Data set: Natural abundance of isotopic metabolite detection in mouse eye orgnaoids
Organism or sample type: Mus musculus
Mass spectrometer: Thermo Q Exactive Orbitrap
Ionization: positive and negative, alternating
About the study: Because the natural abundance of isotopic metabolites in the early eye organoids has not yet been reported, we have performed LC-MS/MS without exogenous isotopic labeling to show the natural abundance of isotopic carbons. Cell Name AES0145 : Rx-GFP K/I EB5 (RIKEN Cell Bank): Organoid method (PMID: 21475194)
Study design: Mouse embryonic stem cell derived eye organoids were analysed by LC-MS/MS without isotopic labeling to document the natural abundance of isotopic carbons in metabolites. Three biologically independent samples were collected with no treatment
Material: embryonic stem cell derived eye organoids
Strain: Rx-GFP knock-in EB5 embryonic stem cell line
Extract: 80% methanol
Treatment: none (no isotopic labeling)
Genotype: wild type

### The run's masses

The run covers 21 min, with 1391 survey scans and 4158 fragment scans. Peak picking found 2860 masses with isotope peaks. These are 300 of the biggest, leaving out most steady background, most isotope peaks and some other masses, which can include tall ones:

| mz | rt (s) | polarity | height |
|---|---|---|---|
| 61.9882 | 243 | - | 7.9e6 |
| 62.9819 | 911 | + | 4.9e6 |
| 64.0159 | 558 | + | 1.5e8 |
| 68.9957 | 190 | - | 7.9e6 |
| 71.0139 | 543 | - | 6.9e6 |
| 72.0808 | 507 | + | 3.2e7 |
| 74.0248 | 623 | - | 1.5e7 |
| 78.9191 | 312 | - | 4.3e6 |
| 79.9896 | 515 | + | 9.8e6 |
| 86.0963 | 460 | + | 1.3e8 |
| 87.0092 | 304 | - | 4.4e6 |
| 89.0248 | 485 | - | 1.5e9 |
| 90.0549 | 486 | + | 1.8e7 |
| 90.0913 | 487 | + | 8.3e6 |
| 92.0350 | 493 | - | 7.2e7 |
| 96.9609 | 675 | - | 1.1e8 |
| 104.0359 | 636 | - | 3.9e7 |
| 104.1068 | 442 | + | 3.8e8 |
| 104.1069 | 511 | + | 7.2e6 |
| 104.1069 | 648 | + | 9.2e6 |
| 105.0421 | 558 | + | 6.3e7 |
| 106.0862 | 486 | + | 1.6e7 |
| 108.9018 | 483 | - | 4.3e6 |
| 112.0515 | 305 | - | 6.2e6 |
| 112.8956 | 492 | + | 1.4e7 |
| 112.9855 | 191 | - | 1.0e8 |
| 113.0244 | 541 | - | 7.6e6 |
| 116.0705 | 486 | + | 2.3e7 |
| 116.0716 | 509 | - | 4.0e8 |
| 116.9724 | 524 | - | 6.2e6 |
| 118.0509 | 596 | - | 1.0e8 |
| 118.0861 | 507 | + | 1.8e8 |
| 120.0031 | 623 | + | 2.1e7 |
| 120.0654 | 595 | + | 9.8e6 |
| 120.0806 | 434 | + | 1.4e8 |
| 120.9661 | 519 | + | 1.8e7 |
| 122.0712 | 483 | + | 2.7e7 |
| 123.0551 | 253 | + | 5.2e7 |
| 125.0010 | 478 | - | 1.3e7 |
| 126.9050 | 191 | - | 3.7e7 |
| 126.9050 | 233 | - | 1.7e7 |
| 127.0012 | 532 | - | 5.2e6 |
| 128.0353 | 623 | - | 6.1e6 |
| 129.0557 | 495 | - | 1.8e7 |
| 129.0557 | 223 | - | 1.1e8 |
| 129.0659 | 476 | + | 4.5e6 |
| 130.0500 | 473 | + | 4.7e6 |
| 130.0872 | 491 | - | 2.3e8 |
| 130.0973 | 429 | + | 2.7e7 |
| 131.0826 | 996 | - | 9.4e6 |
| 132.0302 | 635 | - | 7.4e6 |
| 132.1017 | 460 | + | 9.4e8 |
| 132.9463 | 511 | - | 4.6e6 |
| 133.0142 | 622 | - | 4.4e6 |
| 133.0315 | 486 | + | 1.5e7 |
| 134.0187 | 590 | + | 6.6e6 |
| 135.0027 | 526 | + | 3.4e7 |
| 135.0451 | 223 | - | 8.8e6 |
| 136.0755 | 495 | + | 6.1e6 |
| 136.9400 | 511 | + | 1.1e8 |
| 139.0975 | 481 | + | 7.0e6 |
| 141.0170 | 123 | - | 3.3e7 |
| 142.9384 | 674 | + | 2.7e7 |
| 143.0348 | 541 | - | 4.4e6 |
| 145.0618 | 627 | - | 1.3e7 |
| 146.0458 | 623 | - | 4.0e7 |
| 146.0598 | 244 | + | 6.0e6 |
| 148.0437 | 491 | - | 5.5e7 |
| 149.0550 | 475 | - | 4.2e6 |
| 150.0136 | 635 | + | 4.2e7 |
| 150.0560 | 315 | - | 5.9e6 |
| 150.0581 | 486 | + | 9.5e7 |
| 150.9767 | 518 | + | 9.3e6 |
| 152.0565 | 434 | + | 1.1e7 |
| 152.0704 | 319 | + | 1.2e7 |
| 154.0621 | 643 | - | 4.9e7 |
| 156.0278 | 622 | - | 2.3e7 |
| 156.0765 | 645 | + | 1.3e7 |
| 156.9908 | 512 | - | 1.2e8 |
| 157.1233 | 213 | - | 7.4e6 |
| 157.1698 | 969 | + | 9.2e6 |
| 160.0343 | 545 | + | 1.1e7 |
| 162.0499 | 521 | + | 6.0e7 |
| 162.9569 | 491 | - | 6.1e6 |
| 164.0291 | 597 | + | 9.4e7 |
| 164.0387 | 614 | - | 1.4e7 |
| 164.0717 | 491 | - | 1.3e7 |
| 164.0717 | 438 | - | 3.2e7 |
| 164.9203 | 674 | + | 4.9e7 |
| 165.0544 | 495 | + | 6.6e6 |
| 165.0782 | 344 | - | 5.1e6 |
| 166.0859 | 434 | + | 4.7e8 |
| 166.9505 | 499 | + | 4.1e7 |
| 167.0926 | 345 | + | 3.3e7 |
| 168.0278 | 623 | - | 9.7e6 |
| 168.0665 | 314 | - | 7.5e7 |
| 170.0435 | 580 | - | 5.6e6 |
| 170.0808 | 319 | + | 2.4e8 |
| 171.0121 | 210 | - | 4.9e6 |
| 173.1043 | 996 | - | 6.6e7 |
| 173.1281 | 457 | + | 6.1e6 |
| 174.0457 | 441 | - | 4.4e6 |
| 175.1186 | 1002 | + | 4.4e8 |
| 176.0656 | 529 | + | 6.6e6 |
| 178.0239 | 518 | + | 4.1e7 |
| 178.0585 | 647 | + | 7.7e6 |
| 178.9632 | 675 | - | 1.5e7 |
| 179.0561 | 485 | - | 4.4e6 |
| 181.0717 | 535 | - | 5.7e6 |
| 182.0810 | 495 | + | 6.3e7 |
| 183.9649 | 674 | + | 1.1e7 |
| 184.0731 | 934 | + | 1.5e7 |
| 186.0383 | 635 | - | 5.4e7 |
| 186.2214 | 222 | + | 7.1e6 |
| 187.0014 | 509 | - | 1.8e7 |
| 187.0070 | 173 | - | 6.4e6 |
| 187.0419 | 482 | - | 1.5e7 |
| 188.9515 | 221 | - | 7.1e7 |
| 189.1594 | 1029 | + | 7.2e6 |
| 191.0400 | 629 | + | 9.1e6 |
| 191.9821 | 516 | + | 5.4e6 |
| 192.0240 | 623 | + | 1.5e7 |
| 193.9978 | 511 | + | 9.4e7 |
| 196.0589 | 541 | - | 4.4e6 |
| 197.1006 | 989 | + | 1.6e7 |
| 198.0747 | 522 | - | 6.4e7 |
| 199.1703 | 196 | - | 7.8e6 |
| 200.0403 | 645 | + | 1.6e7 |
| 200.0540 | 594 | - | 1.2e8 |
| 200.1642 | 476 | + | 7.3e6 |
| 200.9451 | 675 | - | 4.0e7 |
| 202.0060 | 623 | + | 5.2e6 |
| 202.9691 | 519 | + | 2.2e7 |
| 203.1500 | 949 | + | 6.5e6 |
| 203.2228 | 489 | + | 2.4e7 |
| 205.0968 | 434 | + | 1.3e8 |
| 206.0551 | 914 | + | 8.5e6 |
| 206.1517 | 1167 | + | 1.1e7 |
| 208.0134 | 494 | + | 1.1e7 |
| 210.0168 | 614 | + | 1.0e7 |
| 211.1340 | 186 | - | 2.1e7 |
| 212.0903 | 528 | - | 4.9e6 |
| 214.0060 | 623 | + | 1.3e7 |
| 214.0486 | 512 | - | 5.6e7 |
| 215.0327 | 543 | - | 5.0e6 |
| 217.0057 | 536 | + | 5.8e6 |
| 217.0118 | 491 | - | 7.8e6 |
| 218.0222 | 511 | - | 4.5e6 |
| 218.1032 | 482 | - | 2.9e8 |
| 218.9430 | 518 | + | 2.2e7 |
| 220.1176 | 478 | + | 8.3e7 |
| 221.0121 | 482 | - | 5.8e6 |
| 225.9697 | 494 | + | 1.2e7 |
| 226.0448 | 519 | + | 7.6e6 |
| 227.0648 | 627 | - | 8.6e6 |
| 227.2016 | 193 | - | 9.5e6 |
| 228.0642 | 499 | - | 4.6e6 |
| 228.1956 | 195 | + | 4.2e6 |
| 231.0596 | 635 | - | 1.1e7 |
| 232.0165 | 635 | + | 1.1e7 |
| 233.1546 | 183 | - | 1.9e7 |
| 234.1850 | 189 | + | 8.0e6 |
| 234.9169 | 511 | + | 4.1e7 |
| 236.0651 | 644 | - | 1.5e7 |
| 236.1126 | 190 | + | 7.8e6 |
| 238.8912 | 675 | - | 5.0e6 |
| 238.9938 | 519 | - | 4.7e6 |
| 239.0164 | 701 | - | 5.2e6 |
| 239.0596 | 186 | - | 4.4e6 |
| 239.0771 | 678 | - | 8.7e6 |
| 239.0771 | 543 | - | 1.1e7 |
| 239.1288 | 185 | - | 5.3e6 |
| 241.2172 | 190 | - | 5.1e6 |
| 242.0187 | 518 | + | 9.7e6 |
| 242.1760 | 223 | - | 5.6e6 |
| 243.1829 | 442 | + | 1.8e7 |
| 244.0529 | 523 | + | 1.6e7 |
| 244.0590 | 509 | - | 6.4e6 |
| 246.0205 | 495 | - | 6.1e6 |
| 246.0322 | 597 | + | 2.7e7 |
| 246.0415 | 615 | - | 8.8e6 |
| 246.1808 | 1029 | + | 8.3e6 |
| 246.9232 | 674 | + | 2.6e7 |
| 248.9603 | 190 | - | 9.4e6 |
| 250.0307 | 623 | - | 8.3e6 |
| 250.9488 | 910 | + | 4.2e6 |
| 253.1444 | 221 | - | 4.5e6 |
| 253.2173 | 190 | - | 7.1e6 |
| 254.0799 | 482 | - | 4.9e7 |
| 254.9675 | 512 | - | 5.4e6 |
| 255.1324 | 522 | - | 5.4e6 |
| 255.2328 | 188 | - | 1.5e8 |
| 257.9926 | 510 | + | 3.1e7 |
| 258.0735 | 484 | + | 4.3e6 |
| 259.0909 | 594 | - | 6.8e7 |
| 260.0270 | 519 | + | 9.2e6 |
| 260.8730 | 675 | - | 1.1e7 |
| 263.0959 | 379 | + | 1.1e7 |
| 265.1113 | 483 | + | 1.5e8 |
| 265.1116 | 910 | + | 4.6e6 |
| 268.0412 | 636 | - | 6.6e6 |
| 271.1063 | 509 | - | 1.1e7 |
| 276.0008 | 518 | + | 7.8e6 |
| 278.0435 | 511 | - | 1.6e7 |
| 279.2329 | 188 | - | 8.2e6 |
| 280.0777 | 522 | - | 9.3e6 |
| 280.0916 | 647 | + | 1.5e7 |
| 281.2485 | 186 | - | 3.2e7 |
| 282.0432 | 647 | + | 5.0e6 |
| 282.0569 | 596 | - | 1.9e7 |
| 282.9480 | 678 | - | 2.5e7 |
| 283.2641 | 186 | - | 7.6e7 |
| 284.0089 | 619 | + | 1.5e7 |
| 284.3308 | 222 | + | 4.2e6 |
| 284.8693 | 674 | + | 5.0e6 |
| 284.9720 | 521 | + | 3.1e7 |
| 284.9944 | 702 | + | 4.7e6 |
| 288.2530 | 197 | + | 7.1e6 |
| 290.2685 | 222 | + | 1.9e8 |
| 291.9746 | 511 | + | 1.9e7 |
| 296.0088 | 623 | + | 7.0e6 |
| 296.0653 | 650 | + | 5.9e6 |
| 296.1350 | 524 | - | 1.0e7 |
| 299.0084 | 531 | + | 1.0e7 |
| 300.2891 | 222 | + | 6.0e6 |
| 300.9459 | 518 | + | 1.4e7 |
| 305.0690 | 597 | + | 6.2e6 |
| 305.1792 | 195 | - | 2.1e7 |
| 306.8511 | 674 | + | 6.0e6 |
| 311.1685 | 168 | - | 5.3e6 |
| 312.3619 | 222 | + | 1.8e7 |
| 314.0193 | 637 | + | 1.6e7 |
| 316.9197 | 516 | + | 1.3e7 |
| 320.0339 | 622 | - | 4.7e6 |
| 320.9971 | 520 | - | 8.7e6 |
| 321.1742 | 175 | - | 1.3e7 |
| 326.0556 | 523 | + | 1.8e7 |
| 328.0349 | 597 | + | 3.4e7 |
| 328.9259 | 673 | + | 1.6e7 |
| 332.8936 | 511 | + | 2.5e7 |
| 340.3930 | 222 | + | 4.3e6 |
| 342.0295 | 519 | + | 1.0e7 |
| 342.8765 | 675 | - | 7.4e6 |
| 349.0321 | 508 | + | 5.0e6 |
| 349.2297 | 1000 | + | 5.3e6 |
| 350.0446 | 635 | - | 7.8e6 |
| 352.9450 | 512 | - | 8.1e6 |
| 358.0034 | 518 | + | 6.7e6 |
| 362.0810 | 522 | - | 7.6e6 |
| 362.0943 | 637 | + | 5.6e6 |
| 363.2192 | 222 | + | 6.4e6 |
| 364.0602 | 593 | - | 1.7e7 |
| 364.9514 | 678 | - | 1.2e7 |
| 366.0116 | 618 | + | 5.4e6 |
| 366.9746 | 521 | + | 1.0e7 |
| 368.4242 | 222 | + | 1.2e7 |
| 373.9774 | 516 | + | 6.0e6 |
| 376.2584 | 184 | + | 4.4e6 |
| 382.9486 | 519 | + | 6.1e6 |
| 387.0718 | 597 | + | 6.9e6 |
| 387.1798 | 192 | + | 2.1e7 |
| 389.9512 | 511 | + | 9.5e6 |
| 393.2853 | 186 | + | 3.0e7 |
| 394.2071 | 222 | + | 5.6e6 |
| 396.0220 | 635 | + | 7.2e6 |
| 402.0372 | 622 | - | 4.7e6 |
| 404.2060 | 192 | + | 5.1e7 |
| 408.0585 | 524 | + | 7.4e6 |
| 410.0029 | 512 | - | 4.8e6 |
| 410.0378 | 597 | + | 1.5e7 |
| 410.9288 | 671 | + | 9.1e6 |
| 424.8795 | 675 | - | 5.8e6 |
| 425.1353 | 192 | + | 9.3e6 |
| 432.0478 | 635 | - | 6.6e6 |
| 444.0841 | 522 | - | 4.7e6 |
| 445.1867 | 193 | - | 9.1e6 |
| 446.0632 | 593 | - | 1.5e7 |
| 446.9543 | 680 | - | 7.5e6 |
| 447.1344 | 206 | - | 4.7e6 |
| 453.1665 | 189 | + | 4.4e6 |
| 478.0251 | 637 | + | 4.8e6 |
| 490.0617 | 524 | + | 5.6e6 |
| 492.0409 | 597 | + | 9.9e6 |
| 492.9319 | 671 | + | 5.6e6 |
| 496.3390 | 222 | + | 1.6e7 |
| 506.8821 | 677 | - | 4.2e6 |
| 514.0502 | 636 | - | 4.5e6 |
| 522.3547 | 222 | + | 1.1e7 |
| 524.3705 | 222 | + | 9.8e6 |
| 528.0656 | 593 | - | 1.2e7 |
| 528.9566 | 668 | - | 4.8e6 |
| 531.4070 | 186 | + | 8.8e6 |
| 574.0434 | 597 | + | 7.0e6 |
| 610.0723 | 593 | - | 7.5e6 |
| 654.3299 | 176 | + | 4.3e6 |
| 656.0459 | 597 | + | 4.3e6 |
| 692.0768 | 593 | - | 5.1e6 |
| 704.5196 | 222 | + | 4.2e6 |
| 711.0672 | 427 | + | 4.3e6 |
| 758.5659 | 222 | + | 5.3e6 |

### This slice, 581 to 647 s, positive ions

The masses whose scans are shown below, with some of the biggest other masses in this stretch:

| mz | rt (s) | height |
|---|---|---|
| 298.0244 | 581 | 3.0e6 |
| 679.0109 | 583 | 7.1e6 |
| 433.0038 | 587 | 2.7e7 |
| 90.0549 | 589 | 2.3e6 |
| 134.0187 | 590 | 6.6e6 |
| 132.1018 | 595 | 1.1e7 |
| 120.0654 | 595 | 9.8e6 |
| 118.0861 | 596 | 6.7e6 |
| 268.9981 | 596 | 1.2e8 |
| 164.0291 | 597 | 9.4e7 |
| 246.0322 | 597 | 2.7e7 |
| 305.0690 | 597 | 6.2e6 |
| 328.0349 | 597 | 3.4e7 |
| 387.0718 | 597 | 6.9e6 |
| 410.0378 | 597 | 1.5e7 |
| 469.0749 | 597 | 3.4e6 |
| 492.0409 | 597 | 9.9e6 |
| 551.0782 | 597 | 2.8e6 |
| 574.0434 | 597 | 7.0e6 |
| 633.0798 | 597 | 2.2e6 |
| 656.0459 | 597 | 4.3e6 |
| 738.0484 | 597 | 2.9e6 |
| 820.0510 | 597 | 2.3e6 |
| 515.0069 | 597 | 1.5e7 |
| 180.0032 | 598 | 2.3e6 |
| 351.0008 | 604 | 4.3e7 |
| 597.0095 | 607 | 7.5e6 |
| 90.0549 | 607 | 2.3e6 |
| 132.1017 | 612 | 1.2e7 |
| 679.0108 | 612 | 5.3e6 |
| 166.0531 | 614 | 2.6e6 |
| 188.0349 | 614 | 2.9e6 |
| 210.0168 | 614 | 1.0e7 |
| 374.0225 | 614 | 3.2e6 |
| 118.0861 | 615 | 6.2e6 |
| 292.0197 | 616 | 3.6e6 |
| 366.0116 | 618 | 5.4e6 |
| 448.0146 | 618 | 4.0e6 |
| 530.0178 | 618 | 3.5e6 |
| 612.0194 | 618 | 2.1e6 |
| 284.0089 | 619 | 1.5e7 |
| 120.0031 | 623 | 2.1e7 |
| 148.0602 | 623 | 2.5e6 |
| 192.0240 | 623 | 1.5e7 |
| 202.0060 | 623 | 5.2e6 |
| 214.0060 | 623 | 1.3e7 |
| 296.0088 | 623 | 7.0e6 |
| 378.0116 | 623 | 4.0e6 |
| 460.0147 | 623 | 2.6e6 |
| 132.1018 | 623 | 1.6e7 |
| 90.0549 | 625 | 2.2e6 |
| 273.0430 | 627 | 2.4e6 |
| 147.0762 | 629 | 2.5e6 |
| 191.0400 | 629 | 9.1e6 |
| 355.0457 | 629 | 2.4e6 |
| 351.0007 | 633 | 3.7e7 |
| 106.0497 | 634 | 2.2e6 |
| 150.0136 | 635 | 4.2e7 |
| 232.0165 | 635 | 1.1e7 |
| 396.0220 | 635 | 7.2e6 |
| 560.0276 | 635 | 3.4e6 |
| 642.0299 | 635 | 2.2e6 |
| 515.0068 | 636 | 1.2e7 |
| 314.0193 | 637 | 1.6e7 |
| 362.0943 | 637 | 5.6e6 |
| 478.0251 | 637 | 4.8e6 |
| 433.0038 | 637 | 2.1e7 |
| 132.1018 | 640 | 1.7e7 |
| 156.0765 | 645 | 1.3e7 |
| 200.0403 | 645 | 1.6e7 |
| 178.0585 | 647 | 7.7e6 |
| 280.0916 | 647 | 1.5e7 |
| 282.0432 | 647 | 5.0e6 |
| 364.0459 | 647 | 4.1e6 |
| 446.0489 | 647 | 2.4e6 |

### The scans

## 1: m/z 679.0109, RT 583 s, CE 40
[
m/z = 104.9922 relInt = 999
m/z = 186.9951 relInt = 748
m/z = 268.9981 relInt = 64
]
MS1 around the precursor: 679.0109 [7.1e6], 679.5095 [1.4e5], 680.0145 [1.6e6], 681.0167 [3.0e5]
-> Likely salt cluster ion: C16H24O16Na9+. Confidence 0.62.

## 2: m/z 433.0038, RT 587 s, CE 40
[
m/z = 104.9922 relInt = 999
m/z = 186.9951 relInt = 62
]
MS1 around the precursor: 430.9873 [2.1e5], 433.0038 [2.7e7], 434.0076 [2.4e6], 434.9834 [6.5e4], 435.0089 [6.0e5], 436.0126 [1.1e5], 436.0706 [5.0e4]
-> Likely salt cluster ion: C10H15O10Na6+. Confidence 0.87.

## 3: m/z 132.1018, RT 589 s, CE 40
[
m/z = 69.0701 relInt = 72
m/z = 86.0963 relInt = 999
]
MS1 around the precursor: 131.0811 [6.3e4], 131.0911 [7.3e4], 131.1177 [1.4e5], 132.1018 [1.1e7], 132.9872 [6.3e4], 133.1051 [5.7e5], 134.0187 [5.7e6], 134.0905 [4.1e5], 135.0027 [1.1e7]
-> Ion C6H14NO2+, likely [M+H]+ of C6H13NO2; structure open. Confidence 0.99.
Ranked candidates for C6H13NO2 [M+H]+: Isoleucine, CCC(C)C(N)C(=O)O 23% | Leucine, CC(C)CC(N)C(=O)O 12% | Norleucine, CCCCC(N)C(=O)O 4% | none of these 61%
Peaks: 86.0963: C5H12N+ (loss of CH2O2) | 69.0701: C5H9+ (loss of CH5NO2)

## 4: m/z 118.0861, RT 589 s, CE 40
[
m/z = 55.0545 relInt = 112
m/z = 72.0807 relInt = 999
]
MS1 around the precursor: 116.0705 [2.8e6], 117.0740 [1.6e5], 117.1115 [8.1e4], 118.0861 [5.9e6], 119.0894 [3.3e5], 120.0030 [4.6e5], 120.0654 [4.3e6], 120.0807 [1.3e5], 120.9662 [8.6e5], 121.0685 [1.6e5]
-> Ion formula C5H12NO2+; adduct and structure open. Confidence 1.00. Class: Carboxylic acids and derivatives.
Peaks: 72.0807: C4H10N+ (loss of CH2O2) | 55.0545: C4H7+ (loss of CH5NO2)

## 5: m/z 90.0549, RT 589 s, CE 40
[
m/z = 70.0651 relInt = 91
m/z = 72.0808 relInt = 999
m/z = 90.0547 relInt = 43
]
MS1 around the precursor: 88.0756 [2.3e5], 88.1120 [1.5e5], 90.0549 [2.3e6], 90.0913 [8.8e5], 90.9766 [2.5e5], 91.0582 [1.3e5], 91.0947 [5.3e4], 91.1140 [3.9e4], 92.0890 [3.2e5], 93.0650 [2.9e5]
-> Ion formula C3H8NO2+; adduct and structure open. Some main peaks are unassigned, so the spectrum may be mixed.

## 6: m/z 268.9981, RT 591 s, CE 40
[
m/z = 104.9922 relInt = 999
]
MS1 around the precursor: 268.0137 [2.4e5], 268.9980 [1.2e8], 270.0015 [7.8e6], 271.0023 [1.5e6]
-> Likely salt cluster ion: C6H9O6Na4+. This scan alone may not settle the call. Confidence 0.95.

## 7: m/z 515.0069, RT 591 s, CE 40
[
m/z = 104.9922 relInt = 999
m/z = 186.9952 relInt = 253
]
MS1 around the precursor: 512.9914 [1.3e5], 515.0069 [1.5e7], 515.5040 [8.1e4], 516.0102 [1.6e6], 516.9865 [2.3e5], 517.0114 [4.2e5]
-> Likely salt cluster ion: C12H18O12Na7+. Confidence 0.88.

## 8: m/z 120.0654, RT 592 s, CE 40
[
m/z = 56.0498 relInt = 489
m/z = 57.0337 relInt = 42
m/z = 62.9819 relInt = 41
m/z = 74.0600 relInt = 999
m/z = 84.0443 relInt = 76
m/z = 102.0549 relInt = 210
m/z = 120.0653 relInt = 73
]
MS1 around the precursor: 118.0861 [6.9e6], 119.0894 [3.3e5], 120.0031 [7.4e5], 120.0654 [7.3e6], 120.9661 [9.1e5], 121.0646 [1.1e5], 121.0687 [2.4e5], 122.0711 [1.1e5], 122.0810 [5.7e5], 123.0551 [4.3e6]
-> Ion C4H10NO3+, likely [M+H]+ of C4H9NO3; structure open. Confidence 1.00. Class: Carboxylic acids and derivatives.
Ranked candidates for C4H9NO3 [M+H]+: threonine, CC(O)C(N)C(=O)O 16% | none of these 84%
Peaks: 120.0653: precursor | 102.0549: C4H8NO2+ (loss of H2O) | 84.0443: C4H6NO+ (loss of 2 H2O) | 74.0600: C3H8NO+ (loss of CH2O2) | 57.0337: C3H5O+ (loss of CH5NO2) | 56.0498: C3H6N+ (loss of CH2O2 + H2O)

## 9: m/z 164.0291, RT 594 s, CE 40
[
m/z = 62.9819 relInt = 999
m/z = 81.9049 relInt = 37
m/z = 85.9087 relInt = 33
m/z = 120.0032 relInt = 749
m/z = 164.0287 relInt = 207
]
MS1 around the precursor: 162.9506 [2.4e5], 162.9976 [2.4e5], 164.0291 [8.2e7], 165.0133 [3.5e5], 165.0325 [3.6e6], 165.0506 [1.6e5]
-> Elutes with scan 8, and the two masses fit one molecule, C4H9NO3, as [M+H]+ there and [M+2Na-H]+ here. From this scan alone: Likely inorganic or metal-containing ion. Confidence 0.65.

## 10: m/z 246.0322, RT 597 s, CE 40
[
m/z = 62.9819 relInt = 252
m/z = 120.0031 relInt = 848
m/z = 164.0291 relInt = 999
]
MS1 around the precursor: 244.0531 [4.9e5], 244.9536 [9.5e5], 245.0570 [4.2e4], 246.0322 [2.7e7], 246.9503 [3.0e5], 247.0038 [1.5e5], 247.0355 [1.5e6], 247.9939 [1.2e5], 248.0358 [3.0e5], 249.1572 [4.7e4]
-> Formula candidates: C11H8N3O2S+, score 0.09.

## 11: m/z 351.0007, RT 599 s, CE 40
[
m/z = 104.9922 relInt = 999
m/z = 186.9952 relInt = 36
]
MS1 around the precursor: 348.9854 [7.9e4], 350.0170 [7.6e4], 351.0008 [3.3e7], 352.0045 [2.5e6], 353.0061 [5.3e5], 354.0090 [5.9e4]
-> Likely salt cluster ion: C8H12O8Na5+. Confidence 0.93.

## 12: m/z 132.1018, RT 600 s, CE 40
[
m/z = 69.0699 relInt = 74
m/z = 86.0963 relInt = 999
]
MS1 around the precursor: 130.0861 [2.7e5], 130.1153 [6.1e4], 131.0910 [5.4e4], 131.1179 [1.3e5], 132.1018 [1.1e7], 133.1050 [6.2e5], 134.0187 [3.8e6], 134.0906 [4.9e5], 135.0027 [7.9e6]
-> Ion C6H14NO2+, likely [M+H]+ of C6H13NO2; structure open. Confidence 0.99.
Ranked candidates for C6H13NO2 [M+H]+: Isoleucine, CCC(C)C(N)C(=O)O 23% | Leucine, CC(C)CC(N)C(=O)O 12% | Norleucine, CCCCC(N)C(=O)O 4% | none of these 61%
Peaks: 86.0963: C5H12N+ (loss of CH2O2) | 69.0699: C5H9+ (loss of CH5NO2)

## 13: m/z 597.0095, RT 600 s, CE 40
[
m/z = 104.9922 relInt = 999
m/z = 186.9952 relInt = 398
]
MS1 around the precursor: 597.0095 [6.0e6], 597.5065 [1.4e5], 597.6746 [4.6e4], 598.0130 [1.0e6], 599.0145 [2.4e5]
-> Likely salt cluster ion: C14H21O14Na8+. Confidence 0.92.

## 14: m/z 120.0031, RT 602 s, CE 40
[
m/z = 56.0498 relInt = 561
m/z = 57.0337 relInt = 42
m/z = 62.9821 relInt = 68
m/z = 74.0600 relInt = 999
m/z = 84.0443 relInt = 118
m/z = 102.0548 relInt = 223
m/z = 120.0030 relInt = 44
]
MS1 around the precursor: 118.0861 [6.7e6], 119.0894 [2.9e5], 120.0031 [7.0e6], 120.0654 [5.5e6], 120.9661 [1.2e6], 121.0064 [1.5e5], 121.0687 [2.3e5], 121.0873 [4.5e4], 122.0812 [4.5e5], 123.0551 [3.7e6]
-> No confident match or formula.

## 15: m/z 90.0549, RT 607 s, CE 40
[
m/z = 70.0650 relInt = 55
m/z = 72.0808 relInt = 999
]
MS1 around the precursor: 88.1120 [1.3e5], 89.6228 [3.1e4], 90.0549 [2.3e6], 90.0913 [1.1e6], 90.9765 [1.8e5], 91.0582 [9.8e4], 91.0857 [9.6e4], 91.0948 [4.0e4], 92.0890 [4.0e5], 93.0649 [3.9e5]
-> Ion formula C3H8NO2+; adduct and structure open. Some main peaks are unassigned, so the spectrum may be mixed.

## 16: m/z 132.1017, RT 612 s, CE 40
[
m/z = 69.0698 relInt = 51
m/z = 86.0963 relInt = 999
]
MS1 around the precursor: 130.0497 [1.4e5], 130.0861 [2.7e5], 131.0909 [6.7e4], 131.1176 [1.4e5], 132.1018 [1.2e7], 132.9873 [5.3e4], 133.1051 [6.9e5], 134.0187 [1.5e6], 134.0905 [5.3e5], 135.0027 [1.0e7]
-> Ion C6H14NO2+, likely [M+H]+ of C6H13NO2; structure open. Confidence 0.99.
Ranked candidates for C6H13NO2 [M+H]+: Isoleucine, CCC(C)C(N)C(=O)O 23% | Leucine, CC(C)CC(N)C(=O)O 12% | Norleucine, CCCCC(N)C(=O)O 4% | none of these 61%
Peaks: 86.0963: C5H12N+ (loss of CH2O2) | 69.0698: C5H9+ (loss of CH5NO2)

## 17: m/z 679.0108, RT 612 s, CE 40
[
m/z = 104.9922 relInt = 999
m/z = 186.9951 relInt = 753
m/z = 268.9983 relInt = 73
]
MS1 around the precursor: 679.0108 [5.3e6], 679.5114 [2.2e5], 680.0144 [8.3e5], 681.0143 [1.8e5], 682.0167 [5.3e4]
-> Likely salt cluster ion: C16H24O16Na9+. Confidence 0.62.

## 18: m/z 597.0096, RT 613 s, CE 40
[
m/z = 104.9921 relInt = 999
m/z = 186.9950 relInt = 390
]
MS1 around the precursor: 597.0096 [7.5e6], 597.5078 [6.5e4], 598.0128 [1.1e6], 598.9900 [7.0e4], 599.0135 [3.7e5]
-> Likely salt cluster ion: C14H21O14Na8+. Confidence 0.92.

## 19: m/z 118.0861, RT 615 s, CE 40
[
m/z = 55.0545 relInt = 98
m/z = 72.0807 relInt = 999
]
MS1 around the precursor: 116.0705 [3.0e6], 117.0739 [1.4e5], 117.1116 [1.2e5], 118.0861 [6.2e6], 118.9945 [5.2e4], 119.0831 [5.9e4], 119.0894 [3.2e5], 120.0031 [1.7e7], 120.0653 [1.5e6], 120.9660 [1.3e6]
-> Ion formula C5H12NO2+; adduct and structure open. Confidence 1.00.
Peaks: 72.0807: C4H10N+ (loss of CH2O2) | 55.0545: C4H7+ (loss of CH5NO2)

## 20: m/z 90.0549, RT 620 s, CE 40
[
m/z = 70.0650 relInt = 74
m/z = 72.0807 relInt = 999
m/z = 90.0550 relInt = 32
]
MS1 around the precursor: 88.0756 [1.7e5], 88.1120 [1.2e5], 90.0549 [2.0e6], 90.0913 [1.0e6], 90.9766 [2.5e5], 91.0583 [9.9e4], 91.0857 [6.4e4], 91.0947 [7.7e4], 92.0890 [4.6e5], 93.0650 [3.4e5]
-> Tentative composition C3H8NO2+. This scan alone may not settle the call. Some main peaks are unassigned, so the spectrum may be mixed.

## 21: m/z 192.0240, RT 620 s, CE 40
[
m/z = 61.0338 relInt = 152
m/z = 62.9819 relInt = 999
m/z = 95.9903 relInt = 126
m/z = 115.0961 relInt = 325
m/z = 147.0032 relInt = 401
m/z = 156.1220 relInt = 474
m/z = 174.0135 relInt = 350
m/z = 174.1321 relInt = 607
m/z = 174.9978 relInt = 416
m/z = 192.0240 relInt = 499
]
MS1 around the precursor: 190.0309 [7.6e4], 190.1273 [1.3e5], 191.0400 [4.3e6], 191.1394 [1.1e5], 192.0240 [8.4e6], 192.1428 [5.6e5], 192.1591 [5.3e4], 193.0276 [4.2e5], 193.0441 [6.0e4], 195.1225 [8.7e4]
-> Losses from the precursor: NH3 to 174.9978, H2O to 174.0135, CH3NO to 147.0032, C5H7NO3 to 62.9819.

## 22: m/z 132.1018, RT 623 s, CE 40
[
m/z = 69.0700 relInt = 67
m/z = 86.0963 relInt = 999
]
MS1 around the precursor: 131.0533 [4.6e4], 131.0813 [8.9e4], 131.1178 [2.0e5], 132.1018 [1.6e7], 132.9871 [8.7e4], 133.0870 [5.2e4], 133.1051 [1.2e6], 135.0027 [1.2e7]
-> Ion C6H14NO2+, likely [M+H]+ of C6H13NO2; structure open. Confidence 0.99.
Ranked candidates for C6H13NO2 [M+H]+: Isoleucine, CCC(C)C(N)C(=O)O 23% | Leucine, CC(C)CC(N)C(=O)O 12% | Norleucine, CCCCC(N)C(=O)O 4% | none of these 61%
Peaks: 86.0963: C5H12N+ (loss of CH2O2) | 69.0700: C5H9+ (loss of CH5NO2)

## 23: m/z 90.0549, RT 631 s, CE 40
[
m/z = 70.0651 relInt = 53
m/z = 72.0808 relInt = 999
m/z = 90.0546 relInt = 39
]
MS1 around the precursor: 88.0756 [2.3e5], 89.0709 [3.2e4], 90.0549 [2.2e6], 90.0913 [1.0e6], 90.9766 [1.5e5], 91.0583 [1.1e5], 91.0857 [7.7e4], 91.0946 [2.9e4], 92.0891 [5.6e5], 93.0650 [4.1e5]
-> Ion formula C3H8NO2+; adduct and structure open. Some main peaks are unassigned, so the spectrum may be mixed.

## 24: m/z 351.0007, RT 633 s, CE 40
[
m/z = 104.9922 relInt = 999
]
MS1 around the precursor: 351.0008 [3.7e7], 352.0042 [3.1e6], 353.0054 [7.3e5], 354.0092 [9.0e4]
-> Likely salt cluster ion: C8H12O8Na5+. Confidence 0.93.

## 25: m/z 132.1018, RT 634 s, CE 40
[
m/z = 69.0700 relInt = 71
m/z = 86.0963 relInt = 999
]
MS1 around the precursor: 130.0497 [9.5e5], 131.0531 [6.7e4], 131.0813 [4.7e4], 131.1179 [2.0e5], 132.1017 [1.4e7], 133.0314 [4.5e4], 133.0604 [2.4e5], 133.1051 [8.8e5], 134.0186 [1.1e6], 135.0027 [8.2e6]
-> Ion C6H14NO2+, likely [M+H]+ of C6H13NO2; structure open. Confidence 0.99.
Ranked candidates for C6H13NO2 [M+H]+: Isoleucine, CCC(C)C(N)C(=O)O 23% | Leucine, CC(C)CC(N)C(=O)O 12% | Norleucine, CCCCC(N)C(=O)O 4% | none of these 61%
Peaks: 86.0963: C5H12N+ (loss of CH2O2) | 69.0700: C5H9+ (loss of CH5NO2)

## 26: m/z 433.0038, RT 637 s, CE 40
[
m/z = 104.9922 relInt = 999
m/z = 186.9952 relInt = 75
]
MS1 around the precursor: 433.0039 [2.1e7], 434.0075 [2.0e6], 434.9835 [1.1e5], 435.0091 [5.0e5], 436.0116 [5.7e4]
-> Likely salt cluster ion: C10H15O10Na6+. Confidence 0.87.

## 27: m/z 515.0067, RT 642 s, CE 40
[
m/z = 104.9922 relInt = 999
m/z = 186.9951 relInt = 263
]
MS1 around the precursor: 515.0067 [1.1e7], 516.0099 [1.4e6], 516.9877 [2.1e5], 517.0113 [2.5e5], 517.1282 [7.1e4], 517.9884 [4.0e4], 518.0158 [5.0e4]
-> Likely salt cluster ion: C12H18O12Na7+. Confidence 0.88.

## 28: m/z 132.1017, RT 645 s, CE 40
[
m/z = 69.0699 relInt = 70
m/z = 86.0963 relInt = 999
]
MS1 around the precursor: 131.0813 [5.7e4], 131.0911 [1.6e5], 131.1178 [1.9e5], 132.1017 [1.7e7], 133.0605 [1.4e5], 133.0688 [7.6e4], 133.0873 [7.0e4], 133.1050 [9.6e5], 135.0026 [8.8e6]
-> Ion C6H14NO2+, likely [M+H]+ of C6H13NO2; structure open. Confidence 0.99.
Ranked candidates for C6H13NO2 [M+H]+: Isoleucine, CCC(C)C(N)C(=O)O 23% | Leucine, CC(C)CC(N)C(=O)O 12% | Norleucine, CCCCC(N)C(=O)O 4% | none of these 61%
Peaks: 86.0963: C5H12N+ (loss of CH2O2) | 69.0699: C5H9+ (loss of CH5NO2)

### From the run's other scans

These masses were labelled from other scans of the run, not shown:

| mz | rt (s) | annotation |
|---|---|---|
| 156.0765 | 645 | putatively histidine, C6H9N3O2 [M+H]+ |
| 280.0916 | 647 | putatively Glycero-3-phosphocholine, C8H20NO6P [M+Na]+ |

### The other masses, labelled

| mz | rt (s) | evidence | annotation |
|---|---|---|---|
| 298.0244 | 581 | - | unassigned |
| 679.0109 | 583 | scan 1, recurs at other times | probably a salt cluster ion (perhaps background, or a peak's tail) |
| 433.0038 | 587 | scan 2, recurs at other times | probably a salt cluster ion (perhaps background, or a peak's tail) |
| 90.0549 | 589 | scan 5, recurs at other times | probably C3H8NO2+ (the spectrum may be mixed) (perhaps background, or a peak's tail) |
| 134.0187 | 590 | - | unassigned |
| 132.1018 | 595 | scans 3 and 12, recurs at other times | probably C6H13NO2 [M+H]+ (perhaps background, or a peak's tail) |
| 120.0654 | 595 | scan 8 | probably C4H9NO3 [M+H]+ |
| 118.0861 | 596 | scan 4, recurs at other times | C5H12NO2+ (perhaps background, or a peak's tail) |
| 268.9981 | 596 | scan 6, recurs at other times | probably a salt cluster ion (perhaps background, or a peak's tail) |
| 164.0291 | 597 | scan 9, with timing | probably [M+2Na-H]+ of the molecule that gives 120.0654 (C4H9NO3) |
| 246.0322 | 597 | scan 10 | unassigned |
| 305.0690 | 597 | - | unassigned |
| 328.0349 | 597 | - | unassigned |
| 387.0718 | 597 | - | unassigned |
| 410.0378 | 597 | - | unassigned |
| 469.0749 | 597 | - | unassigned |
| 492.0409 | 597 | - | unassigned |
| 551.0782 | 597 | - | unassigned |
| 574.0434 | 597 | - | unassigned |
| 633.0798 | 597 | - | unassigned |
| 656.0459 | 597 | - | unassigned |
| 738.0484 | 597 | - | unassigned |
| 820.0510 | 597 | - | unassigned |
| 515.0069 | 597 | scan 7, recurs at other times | probably a salt cluster ion (perhaps background, or a peak's tail) |
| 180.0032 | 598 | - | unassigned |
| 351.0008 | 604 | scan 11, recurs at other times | probably a salt cluster ion (perhaps background, or a peak's tail) |
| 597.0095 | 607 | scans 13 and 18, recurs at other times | probably a salt cluster ion (perhaps background, or a peak's tail) |
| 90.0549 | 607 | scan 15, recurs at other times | probably C3H8NO2+ (the spectrum may be mixed) (perhaps background, or a peak's tail) |
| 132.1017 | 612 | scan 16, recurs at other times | probably C6H13NO2 [M+H]+ (perhaps background, or a peak's tail) |
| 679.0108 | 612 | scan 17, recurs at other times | probably a salt cluster ion (perhaps background, or a peak's tail) |
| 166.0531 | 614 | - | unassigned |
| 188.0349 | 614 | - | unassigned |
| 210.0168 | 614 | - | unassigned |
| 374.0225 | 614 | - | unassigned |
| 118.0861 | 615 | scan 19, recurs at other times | C5H12NO2+ (perhaps background, or a peak's tail) |
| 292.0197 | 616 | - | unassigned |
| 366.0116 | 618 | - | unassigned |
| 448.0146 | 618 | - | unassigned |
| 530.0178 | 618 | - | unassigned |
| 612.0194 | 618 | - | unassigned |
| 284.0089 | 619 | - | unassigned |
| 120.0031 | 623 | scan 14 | unassigned |
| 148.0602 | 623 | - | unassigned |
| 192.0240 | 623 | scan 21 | unassigned |
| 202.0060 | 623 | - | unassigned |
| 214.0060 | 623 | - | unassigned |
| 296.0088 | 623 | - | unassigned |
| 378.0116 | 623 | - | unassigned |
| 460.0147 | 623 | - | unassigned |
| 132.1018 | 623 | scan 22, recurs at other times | probably C6H13NO2 [M+H]+ (perhaps background, or a peak's tail) |
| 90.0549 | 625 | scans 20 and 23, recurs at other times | tentatively C3H8NO2+ (the spectrum may be mixed) (perhaps background, or a peak's tail) |
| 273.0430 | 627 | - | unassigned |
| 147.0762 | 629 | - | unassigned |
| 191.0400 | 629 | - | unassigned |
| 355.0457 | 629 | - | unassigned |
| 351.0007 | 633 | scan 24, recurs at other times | probably a salt cluster ion (perhaps background, or a peak's tail) |
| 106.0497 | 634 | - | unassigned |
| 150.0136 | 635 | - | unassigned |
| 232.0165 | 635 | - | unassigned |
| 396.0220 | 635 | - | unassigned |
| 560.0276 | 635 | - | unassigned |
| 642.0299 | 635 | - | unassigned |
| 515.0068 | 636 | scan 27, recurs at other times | probably a salt cluster ion (perhaps background, or a peak's tail) |
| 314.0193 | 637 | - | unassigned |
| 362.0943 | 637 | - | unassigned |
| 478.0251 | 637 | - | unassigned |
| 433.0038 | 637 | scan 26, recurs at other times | probably a salt cluster ion (perhaps background, or a peak's tail) |
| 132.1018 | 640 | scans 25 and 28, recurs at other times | probably C6H13NO2 [M+H]+ (perhaps background, or a peak's tail) |
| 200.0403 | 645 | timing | probably [M+2Na-H]+ of the molecule that gives 156.0765 (putatively histidine) |
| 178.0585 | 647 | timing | probably [M+Na]+ of the molecule that gives 156.0765 (putatively histidine) |
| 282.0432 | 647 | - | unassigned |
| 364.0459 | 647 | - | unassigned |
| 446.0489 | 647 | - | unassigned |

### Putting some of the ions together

- At 595 s, 2 masses probably come from one molecule, C4H9NO3: 120.0654 [M+H]+ and 164.0291 [M+2Na-H]+.
- At 645 s, 3 masses probably come from one molecule, putatively histidine (C6H9N3O2): 156.0765 [M+H]+, 178.0585 [M+Na]+ and 200.0403 [M+2Na-H]+.